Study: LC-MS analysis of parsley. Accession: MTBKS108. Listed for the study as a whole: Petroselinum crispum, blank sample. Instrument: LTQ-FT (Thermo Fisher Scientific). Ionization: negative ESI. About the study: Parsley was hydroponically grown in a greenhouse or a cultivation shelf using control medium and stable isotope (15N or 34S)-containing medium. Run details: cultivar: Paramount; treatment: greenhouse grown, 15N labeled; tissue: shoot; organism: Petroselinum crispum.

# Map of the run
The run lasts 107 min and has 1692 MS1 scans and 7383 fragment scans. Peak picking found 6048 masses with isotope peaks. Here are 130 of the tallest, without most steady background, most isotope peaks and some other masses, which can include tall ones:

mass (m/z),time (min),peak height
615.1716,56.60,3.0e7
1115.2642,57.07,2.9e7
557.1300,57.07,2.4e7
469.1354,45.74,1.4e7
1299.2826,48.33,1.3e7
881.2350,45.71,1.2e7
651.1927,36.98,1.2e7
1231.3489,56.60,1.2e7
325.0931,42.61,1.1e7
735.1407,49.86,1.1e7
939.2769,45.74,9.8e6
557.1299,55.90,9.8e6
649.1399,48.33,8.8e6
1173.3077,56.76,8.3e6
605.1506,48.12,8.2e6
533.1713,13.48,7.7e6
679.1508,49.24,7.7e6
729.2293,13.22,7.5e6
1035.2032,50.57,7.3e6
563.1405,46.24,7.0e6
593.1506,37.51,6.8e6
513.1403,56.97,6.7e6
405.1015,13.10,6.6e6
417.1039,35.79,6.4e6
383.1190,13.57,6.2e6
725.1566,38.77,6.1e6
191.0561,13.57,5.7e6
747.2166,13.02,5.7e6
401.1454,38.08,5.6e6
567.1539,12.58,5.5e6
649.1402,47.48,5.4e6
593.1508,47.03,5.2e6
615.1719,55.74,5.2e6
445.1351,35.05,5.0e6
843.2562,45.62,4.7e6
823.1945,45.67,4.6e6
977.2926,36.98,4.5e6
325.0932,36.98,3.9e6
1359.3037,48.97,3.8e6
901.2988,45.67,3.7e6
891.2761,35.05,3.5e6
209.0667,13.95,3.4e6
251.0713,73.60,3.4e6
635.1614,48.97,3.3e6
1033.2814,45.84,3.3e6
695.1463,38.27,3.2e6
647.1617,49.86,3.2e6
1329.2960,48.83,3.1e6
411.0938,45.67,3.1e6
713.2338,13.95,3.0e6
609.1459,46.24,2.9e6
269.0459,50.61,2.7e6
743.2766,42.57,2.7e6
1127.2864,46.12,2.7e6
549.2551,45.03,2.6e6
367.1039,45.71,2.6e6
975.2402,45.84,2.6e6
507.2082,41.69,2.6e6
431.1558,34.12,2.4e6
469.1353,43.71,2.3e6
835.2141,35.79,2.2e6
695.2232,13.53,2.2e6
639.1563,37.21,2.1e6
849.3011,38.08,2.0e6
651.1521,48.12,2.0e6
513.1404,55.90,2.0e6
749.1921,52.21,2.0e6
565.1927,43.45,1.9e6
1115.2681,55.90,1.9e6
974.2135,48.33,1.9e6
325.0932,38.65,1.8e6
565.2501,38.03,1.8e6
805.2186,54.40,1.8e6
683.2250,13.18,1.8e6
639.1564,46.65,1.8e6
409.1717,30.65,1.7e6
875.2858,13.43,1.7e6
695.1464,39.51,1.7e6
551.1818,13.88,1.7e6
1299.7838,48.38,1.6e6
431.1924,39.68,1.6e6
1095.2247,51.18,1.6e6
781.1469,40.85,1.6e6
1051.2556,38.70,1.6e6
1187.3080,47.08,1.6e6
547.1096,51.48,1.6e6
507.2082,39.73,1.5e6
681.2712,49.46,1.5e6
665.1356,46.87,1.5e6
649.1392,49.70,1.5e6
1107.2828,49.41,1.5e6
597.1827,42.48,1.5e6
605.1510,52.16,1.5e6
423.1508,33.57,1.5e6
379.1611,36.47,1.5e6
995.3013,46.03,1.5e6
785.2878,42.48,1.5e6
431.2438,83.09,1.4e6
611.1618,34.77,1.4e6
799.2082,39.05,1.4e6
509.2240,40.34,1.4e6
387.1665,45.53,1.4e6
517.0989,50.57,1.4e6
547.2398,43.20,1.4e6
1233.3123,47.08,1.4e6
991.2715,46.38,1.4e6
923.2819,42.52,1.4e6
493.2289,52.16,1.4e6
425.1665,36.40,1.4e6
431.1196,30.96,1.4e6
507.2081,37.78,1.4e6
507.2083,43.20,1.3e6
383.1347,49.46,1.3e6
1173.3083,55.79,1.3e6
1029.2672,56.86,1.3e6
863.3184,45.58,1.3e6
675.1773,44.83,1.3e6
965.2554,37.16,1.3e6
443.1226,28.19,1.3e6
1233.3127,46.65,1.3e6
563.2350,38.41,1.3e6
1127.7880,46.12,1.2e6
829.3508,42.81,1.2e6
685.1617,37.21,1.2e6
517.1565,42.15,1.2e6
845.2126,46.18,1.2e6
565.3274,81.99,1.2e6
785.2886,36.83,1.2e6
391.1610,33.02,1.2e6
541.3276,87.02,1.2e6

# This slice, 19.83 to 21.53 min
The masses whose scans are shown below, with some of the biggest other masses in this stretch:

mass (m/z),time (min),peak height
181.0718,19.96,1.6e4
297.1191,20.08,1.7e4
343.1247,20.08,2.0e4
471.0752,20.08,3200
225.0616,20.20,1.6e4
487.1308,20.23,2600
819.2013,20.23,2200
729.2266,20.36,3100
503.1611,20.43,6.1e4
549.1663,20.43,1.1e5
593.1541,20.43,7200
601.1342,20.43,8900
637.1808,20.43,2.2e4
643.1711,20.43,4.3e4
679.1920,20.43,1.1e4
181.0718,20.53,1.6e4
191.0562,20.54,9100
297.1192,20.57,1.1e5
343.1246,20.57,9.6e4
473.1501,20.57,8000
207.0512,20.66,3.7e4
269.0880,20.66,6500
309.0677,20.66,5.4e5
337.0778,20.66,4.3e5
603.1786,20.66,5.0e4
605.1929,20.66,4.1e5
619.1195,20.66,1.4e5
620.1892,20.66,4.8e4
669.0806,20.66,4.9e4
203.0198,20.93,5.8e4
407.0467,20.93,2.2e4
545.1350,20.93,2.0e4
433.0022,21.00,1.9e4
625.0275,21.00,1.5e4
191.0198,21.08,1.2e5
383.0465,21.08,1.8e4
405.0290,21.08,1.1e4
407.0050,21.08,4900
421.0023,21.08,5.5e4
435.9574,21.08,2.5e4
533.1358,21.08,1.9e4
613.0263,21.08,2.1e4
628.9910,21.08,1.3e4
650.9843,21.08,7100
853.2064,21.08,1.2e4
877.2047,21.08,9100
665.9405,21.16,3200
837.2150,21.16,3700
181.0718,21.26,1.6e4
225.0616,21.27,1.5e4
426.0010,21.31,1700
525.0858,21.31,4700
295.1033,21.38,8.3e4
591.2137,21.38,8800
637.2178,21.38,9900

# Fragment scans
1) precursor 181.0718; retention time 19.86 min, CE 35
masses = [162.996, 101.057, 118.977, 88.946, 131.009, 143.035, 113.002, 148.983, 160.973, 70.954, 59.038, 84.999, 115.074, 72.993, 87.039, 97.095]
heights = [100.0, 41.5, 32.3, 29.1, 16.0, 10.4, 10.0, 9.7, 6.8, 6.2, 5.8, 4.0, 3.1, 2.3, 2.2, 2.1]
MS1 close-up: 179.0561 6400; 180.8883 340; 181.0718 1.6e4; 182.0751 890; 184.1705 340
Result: Tentative composition C6H13O6-. Much of the strong signal is not assigned to this ion.

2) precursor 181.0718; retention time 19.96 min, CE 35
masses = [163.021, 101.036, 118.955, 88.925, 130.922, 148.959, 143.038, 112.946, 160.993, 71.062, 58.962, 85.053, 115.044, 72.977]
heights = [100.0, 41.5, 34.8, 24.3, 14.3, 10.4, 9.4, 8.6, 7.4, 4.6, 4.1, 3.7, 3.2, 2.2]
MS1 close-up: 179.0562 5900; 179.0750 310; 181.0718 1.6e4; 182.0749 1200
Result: Tentative composition C6H13O6-. A better scan would help confirm this. Much of the strong signal is not assigned to this ion.

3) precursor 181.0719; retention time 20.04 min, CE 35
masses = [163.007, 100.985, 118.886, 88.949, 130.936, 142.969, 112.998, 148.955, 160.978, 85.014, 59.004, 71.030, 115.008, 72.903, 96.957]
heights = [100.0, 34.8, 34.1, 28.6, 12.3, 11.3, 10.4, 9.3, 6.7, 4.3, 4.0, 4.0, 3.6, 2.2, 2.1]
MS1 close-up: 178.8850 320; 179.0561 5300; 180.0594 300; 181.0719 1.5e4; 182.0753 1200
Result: Tentative composition C6H13O6-. A better scan would help confirm this. Much of the strong signal is not assigned to this ion.

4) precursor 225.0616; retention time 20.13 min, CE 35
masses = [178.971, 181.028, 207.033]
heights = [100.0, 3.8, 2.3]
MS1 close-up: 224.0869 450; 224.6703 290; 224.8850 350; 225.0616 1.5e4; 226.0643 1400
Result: Tentative composition C7H13O8-. A better scan would help confirm this. Much of the strong signal is not assigned to this ion.

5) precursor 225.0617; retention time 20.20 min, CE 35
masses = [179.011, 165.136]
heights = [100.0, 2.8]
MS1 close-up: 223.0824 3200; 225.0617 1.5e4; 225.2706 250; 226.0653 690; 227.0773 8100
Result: Tentative composition C7H13O8-. A better scan would help confirm this. Much of the strong signal is not assigned to this ion.

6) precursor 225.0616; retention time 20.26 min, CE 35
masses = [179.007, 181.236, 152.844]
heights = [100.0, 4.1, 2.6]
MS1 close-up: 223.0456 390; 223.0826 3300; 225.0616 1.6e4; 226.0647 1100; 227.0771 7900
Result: Tentative composition C7H13O8-. A better scan would help confirm this. Much of the strong signal is not assigned to this ion.

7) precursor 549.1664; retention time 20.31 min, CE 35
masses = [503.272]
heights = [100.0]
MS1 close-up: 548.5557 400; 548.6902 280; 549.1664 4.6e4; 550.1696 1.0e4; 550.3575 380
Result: Tentative composition C19H33O18-. A better scan would help confirm this. Much of the strong signal is not assigned to this ion.

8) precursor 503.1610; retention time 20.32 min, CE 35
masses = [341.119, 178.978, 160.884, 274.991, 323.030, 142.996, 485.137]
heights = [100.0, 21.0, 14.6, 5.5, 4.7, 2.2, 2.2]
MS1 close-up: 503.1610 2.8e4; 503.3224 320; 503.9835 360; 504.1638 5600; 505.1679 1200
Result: Tentative composition C18H31O16-. Another ion of the same compound would help confirm this. Much of the strong signal is not assigned to this ion.

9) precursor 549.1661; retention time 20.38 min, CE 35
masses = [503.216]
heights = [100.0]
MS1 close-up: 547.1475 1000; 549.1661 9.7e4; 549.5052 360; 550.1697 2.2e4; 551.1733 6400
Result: Tentative composition C19H33O18-. A better scan would help confirm this. Much of the strong signal is not assigned to this ion.

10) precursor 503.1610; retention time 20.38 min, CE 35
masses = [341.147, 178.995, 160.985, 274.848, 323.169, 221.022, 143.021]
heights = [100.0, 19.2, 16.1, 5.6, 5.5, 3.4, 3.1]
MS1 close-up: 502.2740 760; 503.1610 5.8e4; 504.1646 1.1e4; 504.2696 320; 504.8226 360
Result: Tentative composition C18H31O16-. Another ion of the same compound would help confirm this.

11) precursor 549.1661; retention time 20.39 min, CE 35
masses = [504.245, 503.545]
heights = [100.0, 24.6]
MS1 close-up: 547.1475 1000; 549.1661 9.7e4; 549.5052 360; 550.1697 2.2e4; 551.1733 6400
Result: Tentative composition C19H33O18-. A better scan would help confirm this. Much of the strong signal is not assigned to this ion.

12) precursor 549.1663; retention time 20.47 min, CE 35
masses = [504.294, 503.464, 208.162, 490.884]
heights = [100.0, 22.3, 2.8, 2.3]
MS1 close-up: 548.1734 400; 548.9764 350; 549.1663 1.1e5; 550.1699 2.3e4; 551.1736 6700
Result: Tentative composition C19H33O18-. A better scan would help confirm this. Much of the strong signal is not assigned to this ion.

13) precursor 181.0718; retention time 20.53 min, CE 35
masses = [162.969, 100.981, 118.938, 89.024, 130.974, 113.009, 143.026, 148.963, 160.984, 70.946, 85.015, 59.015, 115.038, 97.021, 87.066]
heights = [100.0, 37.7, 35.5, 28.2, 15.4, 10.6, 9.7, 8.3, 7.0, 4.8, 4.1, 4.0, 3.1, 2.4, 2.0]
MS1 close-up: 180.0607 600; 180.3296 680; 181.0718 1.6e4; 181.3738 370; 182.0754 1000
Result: C6H13O6-; most likely C6H14O6 as [M-H]-. No structure assigned. Much of the strong signal is not assigned to this ion.

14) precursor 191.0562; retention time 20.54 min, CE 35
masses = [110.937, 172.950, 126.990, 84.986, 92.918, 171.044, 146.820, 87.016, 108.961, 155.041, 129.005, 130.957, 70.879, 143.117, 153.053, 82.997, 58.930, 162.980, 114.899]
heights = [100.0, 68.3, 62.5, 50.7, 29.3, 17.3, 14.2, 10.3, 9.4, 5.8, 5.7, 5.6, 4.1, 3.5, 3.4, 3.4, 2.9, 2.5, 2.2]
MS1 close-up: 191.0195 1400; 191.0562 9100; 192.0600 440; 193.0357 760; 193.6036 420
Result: Tentative composition C7H11O6-. A better scan would help confirm this. Much of the strong signal is not assigned to this ion.

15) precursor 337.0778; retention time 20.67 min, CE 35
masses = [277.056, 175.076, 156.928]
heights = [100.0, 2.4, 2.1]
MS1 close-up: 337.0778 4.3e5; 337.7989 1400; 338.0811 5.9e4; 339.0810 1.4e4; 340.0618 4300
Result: Tentative composition C12H17O11-. Confidence 0.64.
Assigned peaks: 277.056 = C10H13O9- (C2H4O2 lost)

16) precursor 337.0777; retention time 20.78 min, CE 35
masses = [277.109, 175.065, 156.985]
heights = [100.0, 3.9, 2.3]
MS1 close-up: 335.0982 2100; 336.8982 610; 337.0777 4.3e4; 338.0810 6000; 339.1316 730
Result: Tentative composition C12H17O11-. A better scan would help confirm this. Much of the strong signal is not assigned to this ion.

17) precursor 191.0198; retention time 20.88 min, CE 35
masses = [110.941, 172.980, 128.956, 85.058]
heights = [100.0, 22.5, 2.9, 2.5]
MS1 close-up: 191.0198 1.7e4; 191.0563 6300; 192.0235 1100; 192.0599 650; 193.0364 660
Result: Ion formula C6H7O7-; adduct and structure open. A better scan would help confirm this. Much of the strong signal is not assigned to this ion.

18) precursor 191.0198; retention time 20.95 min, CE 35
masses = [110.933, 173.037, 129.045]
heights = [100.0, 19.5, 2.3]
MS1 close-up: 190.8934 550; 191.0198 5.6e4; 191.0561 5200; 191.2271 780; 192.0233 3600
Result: Ion formula C6H7O7-; adduct and structure open. A better scan would help confirm this. Much of the strong signal is not assigned to this ion.

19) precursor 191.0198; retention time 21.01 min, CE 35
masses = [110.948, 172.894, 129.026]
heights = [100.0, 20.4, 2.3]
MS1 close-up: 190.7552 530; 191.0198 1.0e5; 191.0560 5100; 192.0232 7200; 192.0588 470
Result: Likely inorganic or metal-containing ion. A better scan would help confirm this. Confidence 0.78.

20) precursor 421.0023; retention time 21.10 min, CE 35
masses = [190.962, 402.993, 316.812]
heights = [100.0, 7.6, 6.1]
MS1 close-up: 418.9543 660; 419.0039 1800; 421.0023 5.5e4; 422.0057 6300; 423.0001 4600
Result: Likely inorganic or metal-containing ion. Confidence 0.65.

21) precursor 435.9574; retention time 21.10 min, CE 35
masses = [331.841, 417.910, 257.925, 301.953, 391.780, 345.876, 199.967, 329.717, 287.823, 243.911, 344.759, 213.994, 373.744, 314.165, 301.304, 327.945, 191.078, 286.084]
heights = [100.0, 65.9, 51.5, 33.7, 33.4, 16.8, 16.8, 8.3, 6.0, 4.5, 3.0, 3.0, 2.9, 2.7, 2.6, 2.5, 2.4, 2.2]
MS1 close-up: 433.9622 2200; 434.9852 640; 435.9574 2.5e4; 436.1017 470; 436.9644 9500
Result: Likely inorganic or metal-containing ion. Confidence 0.65.

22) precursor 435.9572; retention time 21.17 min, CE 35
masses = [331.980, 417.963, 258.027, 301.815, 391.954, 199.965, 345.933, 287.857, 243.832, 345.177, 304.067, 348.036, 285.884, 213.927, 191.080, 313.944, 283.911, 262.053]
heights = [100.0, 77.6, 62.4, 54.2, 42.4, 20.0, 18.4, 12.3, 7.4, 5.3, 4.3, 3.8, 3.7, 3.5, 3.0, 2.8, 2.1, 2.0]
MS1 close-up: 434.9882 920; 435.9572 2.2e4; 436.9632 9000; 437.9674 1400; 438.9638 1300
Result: Likely inorganic or metal-containing ion. Confidence 0.65.

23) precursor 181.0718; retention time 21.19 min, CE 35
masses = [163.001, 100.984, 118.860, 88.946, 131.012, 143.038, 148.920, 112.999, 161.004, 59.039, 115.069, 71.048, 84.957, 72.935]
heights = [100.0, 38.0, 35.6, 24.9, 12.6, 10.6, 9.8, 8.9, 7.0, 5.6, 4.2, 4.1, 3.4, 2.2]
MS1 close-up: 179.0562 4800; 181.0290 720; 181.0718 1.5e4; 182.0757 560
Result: Tentative composition C6H13O6-. Much of the strong signal is not assigned to this ion.

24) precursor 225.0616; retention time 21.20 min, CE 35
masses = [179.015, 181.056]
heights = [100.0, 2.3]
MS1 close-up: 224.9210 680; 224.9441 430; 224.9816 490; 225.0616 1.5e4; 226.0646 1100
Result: Tentative composition C7H13O8-. A better scan would help confirm this. Much of the strong signal is not assigned to this ion.

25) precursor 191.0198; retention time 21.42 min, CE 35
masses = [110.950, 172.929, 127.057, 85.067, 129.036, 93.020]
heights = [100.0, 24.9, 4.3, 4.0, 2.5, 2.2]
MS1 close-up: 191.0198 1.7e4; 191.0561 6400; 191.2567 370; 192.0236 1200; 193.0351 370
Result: Likely inorganic or metal-containing ion. Confidence 0.65.

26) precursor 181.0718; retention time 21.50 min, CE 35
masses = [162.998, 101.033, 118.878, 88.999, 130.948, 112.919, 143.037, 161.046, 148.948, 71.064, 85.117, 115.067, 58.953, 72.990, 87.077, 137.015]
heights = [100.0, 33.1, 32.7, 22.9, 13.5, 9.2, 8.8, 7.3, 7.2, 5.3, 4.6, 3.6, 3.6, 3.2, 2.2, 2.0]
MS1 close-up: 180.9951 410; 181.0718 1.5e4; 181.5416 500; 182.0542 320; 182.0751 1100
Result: Tentative composition C6H13O6-. A better scan would help confirm this. Much of the strong signal is not assigned to this ion.

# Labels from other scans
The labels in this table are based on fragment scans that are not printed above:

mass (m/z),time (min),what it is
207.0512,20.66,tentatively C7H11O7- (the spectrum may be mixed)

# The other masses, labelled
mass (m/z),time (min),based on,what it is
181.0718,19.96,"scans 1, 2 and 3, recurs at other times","tentatively C6H13O6- (the spectrum may be mixed) (perhaps background, or a peak's tail)"
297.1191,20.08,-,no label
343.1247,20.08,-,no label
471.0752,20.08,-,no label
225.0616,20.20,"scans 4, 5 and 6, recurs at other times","tentatively C7H13O8- (the spectrum may be mixed) (perhaps background, or a peak's tail)"
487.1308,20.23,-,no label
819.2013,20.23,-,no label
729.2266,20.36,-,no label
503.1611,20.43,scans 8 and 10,tentatively C18H31O16- (the spectrum may be mixed)
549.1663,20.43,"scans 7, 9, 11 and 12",tentatively C19H33O18- (the spectrum may be mixed)
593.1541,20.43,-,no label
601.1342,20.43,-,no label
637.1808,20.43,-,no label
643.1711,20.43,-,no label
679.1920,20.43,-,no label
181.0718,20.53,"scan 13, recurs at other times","probably C6H14O6 [M-H]- (the spectrum may be mixed) (perhaps background, or a peak's tail)"
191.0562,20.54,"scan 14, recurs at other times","tentatively C7H11O6- (the spectrum may be mixed) (perhaps background, or a peak's tail)"
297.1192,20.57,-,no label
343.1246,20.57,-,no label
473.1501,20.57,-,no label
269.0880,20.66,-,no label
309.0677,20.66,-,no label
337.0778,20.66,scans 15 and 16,tentatively C12H17O11-
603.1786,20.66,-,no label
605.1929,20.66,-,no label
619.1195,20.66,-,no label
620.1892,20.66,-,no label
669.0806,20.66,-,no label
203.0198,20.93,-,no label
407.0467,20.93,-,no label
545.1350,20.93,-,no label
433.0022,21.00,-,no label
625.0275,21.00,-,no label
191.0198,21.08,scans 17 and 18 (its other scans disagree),"probably C6H7O7- (the spectrum may be mixed), which with 383.0465 and 405.0290 fits [M-H]- of C6H8O7"
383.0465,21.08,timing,probably [2M-H]- of the molecule that gives 191.0198 (C6H8O7)
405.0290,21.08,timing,probably [2M+Na-2H]- of the molecule that gives 191.0198 (C6H8O7)
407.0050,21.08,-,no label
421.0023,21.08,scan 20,probably an inorganic or metal-containing ion
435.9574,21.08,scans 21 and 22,probably an inorganic or metal-containing ion
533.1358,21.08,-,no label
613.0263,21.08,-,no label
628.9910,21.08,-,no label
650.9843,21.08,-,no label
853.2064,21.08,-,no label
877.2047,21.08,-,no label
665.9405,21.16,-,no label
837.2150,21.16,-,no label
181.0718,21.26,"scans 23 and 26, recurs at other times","tentatively C6H13O6- (the spectrum may be mixed) (perhaps background, or a peak's tail)"
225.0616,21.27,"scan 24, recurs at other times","tentatively C7H13O8- (the spectrum may be mixed) (perhaps background, or a peak's tail)"
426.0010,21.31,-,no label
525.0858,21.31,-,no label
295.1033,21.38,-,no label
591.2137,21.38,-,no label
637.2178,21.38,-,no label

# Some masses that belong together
- At 21.08 min, 3 masses probably come from one molecule, C6H8O7: 191.0198 [M-H]-, 383.0465 [2M-H]- and 405.0290 [2M+Na-2H]-.